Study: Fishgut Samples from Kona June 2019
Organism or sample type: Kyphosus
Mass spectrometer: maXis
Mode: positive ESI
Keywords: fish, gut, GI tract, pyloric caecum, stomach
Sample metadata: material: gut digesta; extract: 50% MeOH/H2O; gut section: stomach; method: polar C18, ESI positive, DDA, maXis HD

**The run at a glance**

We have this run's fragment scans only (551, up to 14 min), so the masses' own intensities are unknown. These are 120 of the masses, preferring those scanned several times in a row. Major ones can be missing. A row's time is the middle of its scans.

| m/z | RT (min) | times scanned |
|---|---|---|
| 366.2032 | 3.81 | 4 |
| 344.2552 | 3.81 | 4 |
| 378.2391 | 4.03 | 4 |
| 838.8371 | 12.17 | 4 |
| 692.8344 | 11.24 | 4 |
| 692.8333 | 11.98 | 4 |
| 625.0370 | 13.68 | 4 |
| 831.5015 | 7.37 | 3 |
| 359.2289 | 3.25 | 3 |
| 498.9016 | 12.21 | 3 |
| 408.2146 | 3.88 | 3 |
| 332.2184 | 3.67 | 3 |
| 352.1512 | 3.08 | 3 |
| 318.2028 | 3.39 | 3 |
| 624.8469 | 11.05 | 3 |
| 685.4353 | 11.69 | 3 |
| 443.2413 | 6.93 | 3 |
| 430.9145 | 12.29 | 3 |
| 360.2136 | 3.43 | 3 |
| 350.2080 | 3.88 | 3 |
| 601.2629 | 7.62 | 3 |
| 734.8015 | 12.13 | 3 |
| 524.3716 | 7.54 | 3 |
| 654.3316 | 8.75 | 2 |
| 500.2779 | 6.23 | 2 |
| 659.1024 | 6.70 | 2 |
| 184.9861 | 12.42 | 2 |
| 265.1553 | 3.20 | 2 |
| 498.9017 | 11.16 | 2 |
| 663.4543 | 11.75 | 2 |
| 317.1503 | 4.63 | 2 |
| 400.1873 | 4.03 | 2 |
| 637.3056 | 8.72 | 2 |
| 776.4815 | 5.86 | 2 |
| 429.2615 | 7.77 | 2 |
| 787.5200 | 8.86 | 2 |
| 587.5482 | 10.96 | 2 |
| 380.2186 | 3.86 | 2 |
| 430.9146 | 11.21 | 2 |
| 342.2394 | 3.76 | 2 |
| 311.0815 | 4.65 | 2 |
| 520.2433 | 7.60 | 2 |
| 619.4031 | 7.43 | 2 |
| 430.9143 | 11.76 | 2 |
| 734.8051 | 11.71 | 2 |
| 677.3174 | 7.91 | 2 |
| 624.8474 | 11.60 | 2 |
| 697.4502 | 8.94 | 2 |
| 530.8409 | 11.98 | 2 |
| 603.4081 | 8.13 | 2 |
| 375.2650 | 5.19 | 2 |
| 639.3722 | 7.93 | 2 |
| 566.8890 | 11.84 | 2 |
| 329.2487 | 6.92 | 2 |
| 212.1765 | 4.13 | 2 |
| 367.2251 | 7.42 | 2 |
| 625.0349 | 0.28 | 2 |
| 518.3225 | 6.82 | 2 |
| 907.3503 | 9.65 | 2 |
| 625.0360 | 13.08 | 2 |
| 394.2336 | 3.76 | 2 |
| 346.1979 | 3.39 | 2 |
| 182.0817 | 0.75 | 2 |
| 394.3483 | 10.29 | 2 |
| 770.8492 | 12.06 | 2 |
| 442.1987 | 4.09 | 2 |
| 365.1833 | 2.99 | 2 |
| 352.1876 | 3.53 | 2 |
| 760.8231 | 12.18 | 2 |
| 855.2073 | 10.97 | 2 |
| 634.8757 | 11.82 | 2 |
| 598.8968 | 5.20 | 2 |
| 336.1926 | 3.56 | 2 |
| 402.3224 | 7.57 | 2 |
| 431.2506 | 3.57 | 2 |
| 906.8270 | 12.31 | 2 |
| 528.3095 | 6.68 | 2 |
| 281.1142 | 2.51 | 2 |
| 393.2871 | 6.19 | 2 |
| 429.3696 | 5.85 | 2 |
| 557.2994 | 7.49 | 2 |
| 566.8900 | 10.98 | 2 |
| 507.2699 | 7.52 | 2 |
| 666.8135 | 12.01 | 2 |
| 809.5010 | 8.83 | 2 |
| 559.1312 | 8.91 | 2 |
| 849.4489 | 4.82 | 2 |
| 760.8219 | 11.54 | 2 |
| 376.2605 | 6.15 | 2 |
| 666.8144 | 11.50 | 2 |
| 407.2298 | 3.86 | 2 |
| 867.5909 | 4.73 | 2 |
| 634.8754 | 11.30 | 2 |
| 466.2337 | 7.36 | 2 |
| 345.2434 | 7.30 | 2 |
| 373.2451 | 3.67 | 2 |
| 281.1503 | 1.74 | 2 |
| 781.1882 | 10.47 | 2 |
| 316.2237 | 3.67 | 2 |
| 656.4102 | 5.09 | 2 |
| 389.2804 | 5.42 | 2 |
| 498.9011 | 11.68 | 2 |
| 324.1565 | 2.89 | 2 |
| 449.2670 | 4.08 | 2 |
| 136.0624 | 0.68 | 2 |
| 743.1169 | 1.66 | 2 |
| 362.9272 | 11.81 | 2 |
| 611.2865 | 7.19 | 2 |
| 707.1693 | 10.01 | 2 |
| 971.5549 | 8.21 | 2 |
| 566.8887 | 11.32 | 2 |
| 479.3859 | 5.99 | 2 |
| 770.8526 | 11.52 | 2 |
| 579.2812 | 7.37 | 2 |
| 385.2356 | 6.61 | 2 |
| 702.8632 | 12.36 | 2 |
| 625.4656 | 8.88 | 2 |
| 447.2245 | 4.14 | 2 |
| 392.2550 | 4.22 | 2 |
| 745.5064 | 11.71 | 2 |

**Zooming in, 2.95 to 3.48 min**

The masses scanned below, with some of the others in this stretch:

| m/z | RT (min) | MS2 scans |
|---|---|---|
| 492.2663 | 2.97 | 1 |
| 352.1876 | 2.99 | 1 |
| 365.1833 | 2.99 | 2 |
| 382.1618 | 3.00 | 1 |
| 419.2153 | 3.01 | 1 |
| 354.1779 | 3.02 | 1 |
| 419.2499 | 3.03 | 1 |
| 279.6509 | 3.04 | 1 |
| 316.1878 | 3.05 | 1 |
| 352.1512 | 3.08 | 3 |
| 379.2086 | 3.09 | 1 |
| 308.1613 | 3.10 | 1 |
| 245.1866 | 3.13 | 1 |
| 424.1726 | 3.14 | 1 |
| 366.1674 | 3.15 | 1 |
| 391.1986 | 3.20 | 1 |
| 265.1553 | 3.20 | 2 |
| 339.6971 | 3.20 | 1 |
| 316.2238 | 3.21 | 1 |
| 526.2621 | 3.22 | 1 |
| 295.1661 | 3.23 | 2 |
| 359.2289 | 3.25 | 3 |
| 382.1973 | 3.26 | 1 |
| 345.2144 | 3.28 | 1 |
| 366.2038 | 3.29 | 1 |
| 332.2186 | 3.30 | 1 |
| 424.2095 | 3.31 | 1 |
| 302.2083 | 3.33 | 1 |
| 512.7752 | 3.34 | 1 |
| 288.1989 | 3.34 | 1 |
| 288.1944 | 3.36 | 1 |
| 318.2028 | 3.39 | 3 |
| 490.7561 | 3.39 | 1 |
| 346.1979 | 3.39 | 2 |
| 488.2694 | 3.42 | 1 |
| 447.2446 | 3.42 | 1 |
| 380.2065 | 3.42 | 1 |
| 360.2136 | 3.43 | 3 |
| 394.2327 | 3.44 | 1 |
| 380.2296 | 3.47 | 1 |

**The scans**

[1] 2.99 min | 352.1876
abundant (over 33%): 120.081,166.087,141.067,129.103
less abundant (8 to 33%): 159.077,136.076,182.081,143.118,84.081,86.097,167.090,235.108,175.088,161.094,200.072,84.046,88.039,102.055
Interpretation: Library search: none. Tentative formulas, best first: C17H26N3O5+ 0.52. The first would be C17H25N3O5 as [M+H]+. If C17H26N3O5+: fragments: 235.108 C12H15N2O3+, 182.081 C9H12NO3+, 175.088 C10H11N2O+, 166.087 C9H12NO2+, 161.094 C6H13N2O3+, 159.077 C6H11N2O3+, 143.118 C7H15N2O+, 141.067 C6H9N2O2+, 136.076 C8H10NO+, 129.103 C6H13N2O+, 120.081 C8H10N+, 102.055 C4H8NO2+, 88.039 C3H6NO2+, 86.097 C5H12N+, 84.081 C5H10N+, 84.046 C4H6NO+.

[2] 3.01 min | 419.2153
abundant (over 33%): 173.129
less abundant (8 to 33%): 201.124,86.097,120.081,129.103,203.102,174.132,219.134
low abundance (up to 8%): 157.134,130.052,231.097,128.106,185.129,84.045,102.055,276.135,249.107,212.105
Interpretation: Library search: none. Formula: undetermined. Small ions: 173.129 C8H17N2O2+, 157.134 C8H17N2O+, 129.103 C6H13N2O+, 120.081 C8H10N+, 102.055 C4H8NO2+, 86.097 C5H12N+, 84.045 C4H6NO+.

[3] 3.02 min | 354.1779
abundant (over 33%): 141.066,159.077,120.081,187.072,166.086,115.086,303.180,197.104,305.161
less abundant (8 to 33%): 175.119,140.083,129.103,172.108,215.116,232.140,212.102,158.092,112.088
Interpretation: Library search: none. Tentative formulas, best first: C15H24N5O5+ 0.34. Small ions: 172.108 C7H14N3O2+, 159.077 C6H11N2O3+, 141.066 C6H9N2O2+, 129.103 C6H13N2O+, 120.081 C8H10N+, 115.086 C5H11N2O+.

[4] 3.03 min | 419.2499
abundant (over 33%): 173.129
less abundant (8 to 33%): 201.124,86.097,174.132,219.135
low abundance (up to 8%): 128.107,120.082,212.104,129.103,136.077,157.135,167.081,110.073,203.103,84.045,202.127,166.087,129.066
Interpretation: C18H35N4O7+; most likely C18H34N4O7 as [M+H]+. No structure assigned. Estimated probability 0.87.
Peaks: 219.135: C9H19N2O4+; 212.104: C9H14N3O3+; 201.124: C9H17N2O3+; 173.129: C8H17N2O2+; 157.135: C8H17N2O+; 136.077: C8H10NO+; 129.103: C6H13N2O+; 128.107: C7H14NO+; 86.097: C5H12N+

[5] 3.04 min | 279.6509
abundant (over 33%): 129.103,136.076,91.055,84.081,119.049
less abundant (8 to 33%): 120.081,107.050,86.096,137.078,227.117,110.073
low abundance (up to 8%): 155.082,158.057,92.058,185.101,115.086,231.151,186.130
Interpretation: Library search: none. Formula: undetermined.

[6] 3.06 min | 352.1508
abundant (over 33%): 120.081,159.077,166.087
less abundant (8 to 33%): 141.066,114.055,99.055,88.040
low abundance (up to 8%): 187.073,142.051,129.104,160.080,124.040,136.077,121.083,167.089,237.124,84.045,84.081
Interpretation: Likely Asp-Ala-Phe, CC(NC(=O)C(N)CC(=O)O)C(=O)NC(Cc1ccccc1)C(=O)O or a close isomer (C16H21N3O6, [M+H]+). Estimated probability 0.74.
Peaks: 237.124: C12H17N2O3+; 187.073: C7H11N2O4+; 166.087: C9H12NO2+; 159.077: C6H11N2O3+; 142.051: C6H8NO3+; 141.066: C6H9N2O2+; 124.040: C6H6NO2+; 120.081: C8H10N+; 114.055: C5H8NO2+; 99.055: C4H7N2O+; 88.040: C3H6NO2+; 84.045: C4H6NO+

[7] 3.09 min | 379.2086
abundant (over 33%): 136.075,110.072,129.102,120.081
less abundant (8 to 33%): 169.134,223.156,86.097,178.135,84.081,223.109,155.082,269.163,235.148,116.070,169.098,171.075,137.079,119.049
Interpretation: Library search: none. Formula: undetermined. Small ions: 169.134 C9H17N2O+, 169.098 C8H13N2O2+, 155.082 C7H11N2O2+, 129.102 C6H13N2O+, 120.081 C8H10N+, 110.072 C5H8N3+, 86.097 C5H12N+, 84.081 C5H10N+.

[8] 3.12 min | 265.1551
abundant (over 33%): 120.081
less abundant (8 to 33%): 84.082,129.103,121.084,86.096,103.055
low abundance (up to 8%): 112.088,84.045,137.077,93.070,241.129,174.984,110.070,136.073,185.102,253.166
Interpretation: Likely Phenylalanylvaline, CC(C)C(NC(=O)C(N)Cc1ccccc1)C(=O)O or a close isomer (C14H20N2O3, [M+H]+). Estimated probability 0.89.
Peaks: 129.103: C6H13N2O+; 120.081: C8H10N+; 103.055: C8H7+; 86.096: C5H12N+; 84.082: C5H10N+; 84.045: C4H6NO+

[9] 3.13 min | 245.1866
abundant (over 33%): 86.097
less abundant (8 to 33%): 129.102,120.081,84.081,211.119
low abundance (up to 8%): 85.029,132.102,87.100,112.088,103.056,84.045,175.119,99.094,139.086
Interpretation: Likely H-Ile-Leu-OH, CCC(C)C(N)C(=O)NC(CC(C)C)C(=O)O or a close isomer (C12H24N2O3, [M+H]+). Estimated probability 0.76. Class: Carboxylic acids and derivatives.
Peaks: 132.102: C6H14NO2+; 129.102: C6H13N2O+; 120.081: C8H10N+; 86.097: C5H12N+; 85.029: C4H5O2+; 84.081: C5H10N+; 84.045: C4H6NO+

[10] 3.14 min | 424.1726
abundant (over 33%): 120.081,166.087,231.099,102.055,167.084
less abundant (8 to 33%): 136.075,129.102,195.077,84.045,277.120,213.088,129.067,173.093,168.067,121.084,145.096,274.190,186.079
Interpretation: [M+H]+ of C19H25N3O8; a weak lead is Glu-Glu-Phe, NC(CCC(=O)O)C(=O)NC(CCC(=O)O)C(=O)NC(Cc1ccccc1)C(=O)O or something close to it. Estimated probability 0.64. Class: Polypeptides.
Peaks: 277.120: C14H17N2O4+; 213.088: C9H13N2O4+; 195.077: C9H11N2O3+; 186.079: C11H10N2O+•; 173.093: C7H13N2O3+; 168.067: C8H10NO3+; 166.087: C9H12NO2+; 136.075: C8H10NO+; 129.102: C6H13N2O+; 129.067: C5H9N2O2+; 120.081: C8H10N+; 102.055: C4H8NO2+; 84.045: C4H6NO+

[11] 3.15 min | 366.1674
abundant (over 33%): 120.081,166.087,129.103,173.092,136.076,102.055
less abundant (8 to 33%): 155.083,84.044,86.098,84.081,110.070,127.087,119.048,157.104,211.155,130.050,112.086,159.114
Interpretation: [M+H]+ of C17H23N3O6; a weak lead is Ala-Phe-Glu, CC(N)C(=O)NC(Cc1ccccc1)C(=O)NC(CCC(=O)O)C(=O)O or something close to it. Estimated probability 0.51.
Peaks: 173.092: C7H13N2O3+; 166.087: C9H12NO2+; 159.114: C7H15N2O2+; 136.076: C8H10NO+; 130.050: C5H8NO3+; 129.103: C6H13N2O+; 127.087: C6H11N2O+; 120.081: C8H10N+; 119.048: C6H5N3+•; 102.055: C4H8NO2+; 84.081: C5H10N+; 84.044: C4H6NO+

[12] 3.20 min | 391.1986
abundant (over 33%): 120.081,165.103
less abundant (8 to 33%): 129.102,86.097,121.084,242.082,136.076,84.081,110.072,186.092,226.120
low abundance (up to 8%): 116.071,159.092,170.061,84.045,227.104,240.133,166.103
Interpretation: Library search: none. Tentative formulas, best first: C19H27N4O5+ 0.38. Small ions: 165.103 C9H13N2O+, 159.092 C10H11N2+, 136.076 C8H10NO+, 129.102 C6H13N2O+, 120.081 C8H10N+, 116.071 C5H10NO2+, 110.072 C5H8N3+, 84.081 C5H10N+, 84.045 C4H6NO+.

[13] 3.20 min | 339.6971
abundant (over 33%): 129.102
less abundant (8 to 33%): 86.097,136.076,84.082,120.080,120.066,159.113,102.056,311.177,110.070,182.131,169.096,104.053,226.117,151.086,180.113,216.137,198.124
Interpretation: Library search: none. Formula: undetermined. Small ions: 136.076 C8H10NO+, 129.102 C6H13N2O+, 120.066 C4H10NO3+, 86.097 C5H12N+.

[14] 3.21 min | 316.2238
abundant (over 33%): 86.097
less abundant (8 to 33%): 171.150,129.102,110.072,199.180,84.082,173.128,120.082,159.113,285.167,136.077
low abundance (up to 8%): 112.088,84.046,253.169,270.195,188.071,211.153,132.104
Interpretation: Tentative composition C15H30N3O4+. The call may need more than this one scan. Estimated probability 0.66.
Peaks: 199.180: C11H23N2O+; 171.150: C9H19N2O+; 159.113: C7H15N2O2+; 136.077: C8H10NO+; 129.102: C6H13N2O+; 120.082: C8H10N+; 112.088: C5H10N3+; 110.072: C5H8N3+; 86.097: C5H12N+; 84.082: C5H10N+

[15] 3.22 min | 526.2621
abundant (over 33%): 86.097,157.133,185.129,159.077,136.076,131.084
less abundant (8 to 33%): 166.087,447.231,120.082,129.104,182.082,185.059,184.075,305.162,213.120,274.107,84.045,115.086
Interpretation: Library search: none. Formula: undetermined. Small ions: 166.087 C9H12NO2+, 159.077 C6H11N2O3+, 136.076 C8H10NO+, 86.097 C5H12N+, 84.045 C4H6NO+.

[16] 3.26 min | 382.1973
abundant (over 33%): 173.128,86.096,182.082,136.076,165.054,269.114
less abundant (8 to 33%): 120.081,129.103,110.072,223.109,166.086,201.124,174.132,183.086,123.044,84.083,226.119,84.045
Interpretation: C18H28N3O6+; most likely C18H27N3O6 as [M+H]+. No structure assigned. Estimated probability 0.96. Class: Polypeptides.
Peaks: 269.114: C12H17N2O5+; 226.119: C10H16N3O3+; 223.109: C11H15N2O3+; 201.124: C9H17N2O3+; 182.082: C9H12NO3+; 173.128: C8H17N2O2+; 166.086: C9H12NO2+; 165.054: C9H9O3+; 136.076: C8H10NO+; 129.103: C6H13N2O+; 123.044: C7H7O2+; 120.081: C8H10N+; 110.072: C5H8N3+; 86.096: C5H12N+; 84.045: C4H6NO+
Ranked candidates for C18H27N3O6 [M+H]+: 14% Leu-Ser-Tyr, CC(C)CC(N)C(=O)NC(CO)C(=O)NC(Cc1ccc(O)cc1)C(=O)O; 8% Ile-Ser-Tyr, CCC(C)C(N)C(=O)NC(CO)C(=O)NC(Cc1ccc(O)cc1)C(=O)O; 78% something else

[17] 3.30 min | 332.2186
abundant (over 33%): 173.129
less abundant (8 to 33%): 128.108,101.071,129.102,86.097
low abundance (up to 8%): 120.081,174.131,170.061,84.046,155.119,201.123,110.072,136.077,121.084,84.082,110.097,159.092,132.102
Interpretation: C15H30N3O5+; most likely C15H29N3O5 as [M+H]+. No structure assigned. Estimated probability 0.96.
Peaks: 201.123: C9H17N2O3+; 173.129: C8H17N2O2+; 170.061: C11H8NO+; 136.077: C8H10NO+; 129.102: C6H13N2O+; 128.108: C7H14NO+; 120.081: C8H10N+; 110.072: C5H8N3+; 101.071: C4H9N2O+; 86.097: C5H12N+; 84.046: C4H6NO+
Ranked candidates for C15H29N3O5 [M+H]+: 19% Thr-Val-Ile, CCC(C)C(NC(=O)C(NC(=O)C(N)C(C)O)C(C)C)C(=O)O; 17% Thr-Val-Leu, CC(C)CC(NC(=O)C(NC(=O)C(N)C(C)O)C(C)C)C(=O)O; 64% something else

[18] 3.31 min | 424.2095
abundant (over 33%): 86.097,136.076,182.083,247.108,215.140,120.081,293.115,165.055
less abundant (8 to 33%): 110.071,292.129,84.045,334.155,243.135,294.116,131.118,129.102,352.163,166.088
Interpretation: [M+H]+ of C20H29N3O7; a weak lead is Ile-Glu-Tyr, CCC(C)C(N)C(=O)NC(CCC(=O)O)C(=O)NC(Cc1ccc(O)cc1)C(=O)O or something close to it. Estimated probability 0.52.
Peaks: 352.163: C17H24N2O6+•; 334.155: C20H20N3O2+; 293.115: C14H17N2O5+; 247.108: C13H15N2O3+; 243.135: C11H19N2O4+; 215.140: C10H19N2O3+; 166.088: C9H12NO2+; 165.055: C9H9O3+; 136.076: C8H10NO+; 131.118: C6H15N2O+; 129.102: C6H13N2O+; 120.081: C8H10N+; 110.071: C5H8N3+; 86.097: C5H12N+; 84.045: C4H6NO+
Ranked candidates for C20H29N3O7 [M+H]+: 18% Ile-Glu-Tyr, CCC(C)C(N)C(=O)NC(CCC(=O)O)C(=O)NC(Cc1ccc(O)cc1)C(=O)O; 6% Leu-Glu-Tyr, CC(C)CC(N)C(=O)NC(CCC(=O)O)C(=O)NC(Cc1ccc(O)cc1)C(=O)O; 76% something else

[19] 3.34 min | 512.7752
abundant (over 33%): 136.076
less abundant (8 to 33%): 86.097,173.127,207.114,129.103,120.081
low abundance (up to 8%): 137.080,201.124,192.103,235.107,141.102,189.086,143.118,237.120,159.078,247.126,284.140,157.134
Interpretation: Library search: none. Formula: undetermined. Small ions: 143.118 C7H15N2O+, 141.102 C7H13N2O+, 136.076 C8H10NO+, 129.103 C6H13N2O+, 120.081 C8H10N+, 86.097 C5H12N+.

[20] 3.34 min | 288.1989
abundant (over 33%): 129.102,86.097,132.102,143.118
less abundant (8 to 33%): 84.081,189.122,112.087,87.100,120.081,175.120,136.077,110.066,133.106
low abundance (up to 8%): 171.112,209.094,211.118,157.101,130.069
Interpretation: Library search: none. Formula: undetermined. Small ions: 132.102 C6H14NO2+, 86.097 C5H12N+, 84.081 C5H10N+.

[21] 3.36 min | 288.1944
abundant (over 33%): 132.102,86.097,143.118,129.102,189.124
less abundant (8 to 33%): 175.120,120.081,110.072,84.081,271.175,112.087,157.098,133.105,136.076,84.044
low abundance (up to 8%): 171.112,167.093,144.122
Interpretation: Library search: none. Formula: undetermined. Small ions: 157.098 C7H13N2O2+, 136.076 C8H10NO+, 132.102 C6H14NO2+, 120.081 C8H10N+, 112.087 C5H10N3+, 110.072 C5H8N3+, 86.097 C5H12N+, 84.081 C5H10N+.

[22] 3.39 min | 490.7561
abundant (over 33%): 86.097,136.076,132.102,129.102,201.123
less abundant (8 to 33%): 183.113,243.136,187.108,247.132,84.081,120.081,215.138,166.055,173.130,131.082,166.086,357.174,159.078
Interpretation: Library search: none. Formula: undetermined. Small ions: 136.076 C8H10NO+, 132.102 C6H14NO2+, 131.082 C5H11N2O2+, 120.081 C8H10N+, 86.097 C5H12N+, 84.081 C5H10N+.

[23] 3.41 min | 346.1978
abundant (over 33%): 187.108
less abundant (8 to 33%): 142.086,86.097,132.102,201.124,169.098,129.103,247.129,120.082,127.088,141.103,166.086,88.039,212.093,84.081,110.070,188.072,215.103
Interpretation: [M+H]+ of C15H27N3O6; a weak lead is Leu-Asp-Val, CC(C)CC(N)C(=O)NC(CC(=O)O)C(=O)NC(C(=O)O)C(C)C or something close to it. Estimated probability 0.51.
Peaks: 247.129: C10H19N2O5+; 215.103: C9H15N2O4+; 212.093: C10H14NO4+; 201.124: C9H17N2O3+; 188.072: C11H10NO2+; 187.108: C8H15N2O3+; 169.098: C8H13N2O2+; 166.086: C9H12NO2+; 142.086: C7H12NO2+; 141.103: C7H13N2O+; 132.102: C6H14NO2+; 129.103: C6H13N2O+; 127.088: C6H11N2O+; 120.082: C8H10N+; 88.039: C3H6NO2+; 86.097: C5H12N+; 84.081: C5H10N+

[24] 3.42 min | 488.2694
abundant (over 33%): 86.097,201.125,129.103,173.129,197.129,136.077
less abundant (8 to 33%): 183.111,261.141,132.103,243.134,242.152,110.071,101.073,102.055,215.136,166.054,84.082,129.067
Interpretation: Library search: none. Formula: undetermined. Small ions: 173.129 C8H17N2O2+, 136.077 C8H10NO+, 129.103 C6H13N2O+, 102.055 C4H8NO2+, 86.097 C5H12N+.

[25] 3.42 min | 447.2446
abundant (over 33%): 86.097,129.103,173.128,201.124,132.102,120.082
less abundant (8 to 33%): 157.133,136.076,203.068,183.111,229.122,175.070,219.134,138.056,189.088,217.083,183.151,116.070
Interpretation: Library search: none. Formula: undetermined. Small ions: 136.076 C8H10NO+, 132.102 C6H14NO2+, 129.103 C6H13N2O+, 86.097 C5H12N+.

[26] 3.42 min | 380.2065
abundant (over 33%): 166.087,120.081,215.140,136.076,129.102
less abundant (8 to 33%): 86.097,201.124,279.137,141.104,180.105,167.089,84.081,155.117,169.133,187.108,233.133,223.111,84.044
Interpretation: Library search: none. Formula: undetermined. Small ions: 166.087 C9H12NO2+, 136.076 C8H10NO+, 129.102 C6H13N2O+, 120.081 C8H10N+, 84.081 C5H10N+, 84.044 C4H6NO+.

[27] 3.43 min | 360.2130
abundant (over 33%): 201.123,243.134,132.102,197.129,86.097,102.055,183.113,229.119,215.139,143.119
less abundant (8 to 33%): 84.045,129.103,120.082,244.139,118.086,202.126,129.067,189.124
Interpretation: C16H30N3O6+; most likely C16H29N3O6 as [M+H]+. No structure assigned. Estimated probability 0.96.
Peaks: 243.134: C11H19N2O4+; 229.119: C10H17N2O4+; 215.139: C10H19N2O3+; 201.123: C9H17N2O3+; 197.129: C10H17N2O2+; 189.124: C8H17N2O3+; 183.113: C9H15N2O2+; 143.119: C7H15N2O+; 132.102: C6H14NO2+; 129.103: C6H13N2O+; 129.067: C5H9N2O2+; 120.082: C8H10N+; 118.086: C5H12NO2+; 102.055: C4H8NO2+; 86.097: C5H12N+; 84.045: C4H6NO+
Ranked candidates for C16H29N3O6 [M+H]+: 11% Val-Glu-Leu, CC(C)CC(NC(=O)C(CCC(=O)O)NC(=O)C(N)C(C)C)C(=O)O; 6% Glu-Leu-Val, CC(C)CC(NC(=O)C(N)CCC(=O)O)C(=O)NC(C(=O)O)C(C)C; 6% Val-Glu-Ile, CCC(C)C(NC(=O)C(CCC(=O)O)NC(=O)C(N)C(C)C)C(=O)O; 4% Glu-Val-Leu, CC(C)CC(NC(=O)C(NC(=O)C(N)CCC(=O)O)C(C)C)C(=O)O; 3% Glu-Ile-Val, CCC(C)C(NC(=O)C(N)CCC(=O)O)C(=O)NC(C(=O)O)C(C)C; 70% something else

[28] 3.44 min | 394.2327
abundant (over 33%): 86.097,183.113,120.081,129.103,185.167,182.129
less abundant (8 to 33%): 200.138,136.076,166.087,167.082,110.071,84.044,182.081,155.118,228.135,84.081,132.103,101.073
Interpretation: [M+H]+ of C20H31N3O5; a weak lead is Val-Ile-Tyr, CCC(C)C(NC(=O)C(N)C(C)C)C(=O)NC(Cc1ccc(O)cc1)C(=O)O or something close to it. Estimated probability 0.51. Class: Polypeptides.
Peaks: 228.135: C10H18N3O3+; 183.113: C9H15N2O2+; 182.129: C9H16N3O+; 182.081: C9H12NO3+; 167.082: C8H11N2O2+; 166.087: C9H12NO2+; 155.118: C8H15N2O+; 136.076: C8H10NO+; 132.103: C6H14NO2+; 129.103: C6H13N2O+; 120.081: C8H10N+; 110.071: C5H8N3+; 86.097: C5H12N+; 84.081: C5H10N+; 84.044: C4H6NO+

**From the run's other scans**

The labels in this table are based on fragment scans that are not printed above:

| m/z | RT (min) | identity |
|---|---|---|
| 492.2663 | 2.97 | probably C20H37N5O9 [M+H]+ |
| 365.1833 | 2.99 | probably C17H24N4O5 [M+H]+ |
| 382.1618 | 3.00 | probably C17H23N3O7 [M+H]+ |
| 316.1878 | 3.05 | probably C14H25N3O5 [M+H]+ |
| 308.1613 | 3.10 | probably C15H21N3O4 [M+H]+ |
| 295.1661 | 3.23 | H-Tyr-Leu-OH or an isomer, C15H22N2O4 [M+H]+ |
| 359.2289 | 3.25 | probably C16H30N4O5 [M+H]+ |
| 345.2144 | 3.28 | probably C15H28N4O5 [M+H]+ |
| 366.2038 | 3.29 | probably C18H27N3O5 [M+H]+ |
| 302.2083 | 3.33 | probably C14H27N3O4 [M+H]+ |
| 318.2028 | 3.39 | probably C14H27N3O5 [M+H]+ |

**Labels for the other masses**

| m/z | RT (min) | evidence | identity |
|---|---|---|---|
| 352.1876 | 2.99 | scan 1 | unknown |
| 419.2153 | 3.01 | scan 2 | unknown |
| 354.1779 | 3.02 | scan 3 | unknown |
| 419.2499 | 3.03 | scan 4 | probably C18H34N4O7 [M+H]+ |
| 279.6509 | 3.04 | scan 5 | unknown |
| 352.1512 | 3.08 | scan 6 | likely Asp-Ala-Phe or an isomer, C16H21N3O6 [M+H]+ |
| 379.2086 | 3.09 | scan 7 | unknown |
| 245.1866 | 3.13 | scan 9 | likely H-Ile-Leu-OH or an isomer, C12H24N2O3 [M+H]+ |
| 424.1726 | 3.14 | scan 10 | tentatively Glu-Glu-Phe or an isomer, C19H25N3O8 [M+H]+ |
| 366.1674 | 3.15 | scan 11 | tentatively Ala-Phe-Glu or an isomer, C17H23N3O6 [M+H]+ |
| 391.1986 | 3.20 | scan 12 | unknown |
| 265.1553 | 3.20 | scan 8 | likely Phenylalanylvaline or an isomer, C14H20N2O3 [M+H]+ |
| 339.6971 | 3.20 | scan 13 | unknown |
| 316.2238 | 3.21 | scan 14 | tentatively C15H30N3O4+ |
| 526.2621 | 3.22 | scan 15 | unknown |
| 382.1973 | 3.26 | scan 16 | probably C18H27N3O6 [M+H]+ |
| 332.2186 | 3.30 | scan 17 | probably C15H29N3O5 [M+H]+ |
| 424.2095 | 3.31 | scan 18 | tentatively Ile-Glu-Tyr or an isomer, C20H29N3O7 [M+H]+ |
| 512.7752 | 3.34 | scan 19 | unknown |
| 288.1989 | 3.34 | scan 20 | unknown |
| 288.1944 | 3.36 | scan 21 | unknown |
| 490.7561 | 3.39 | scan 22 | unknown |
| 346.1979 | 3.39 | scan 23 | tentatively Leu-Asp-Val or an isomer, C15H27N3O6 [M+H]+ |
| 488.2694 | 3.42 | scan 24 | unknown |
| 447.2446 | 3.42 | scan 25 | unknown |
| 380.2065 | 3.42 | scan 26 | unknown |
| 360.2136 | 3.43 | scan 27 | probably C16H29N3O6 [M+H]+ |
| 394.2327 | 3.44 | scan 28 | tentatively Val-Ile-Tyr or an isomer, C20H31N3O5 [M+H]+ |
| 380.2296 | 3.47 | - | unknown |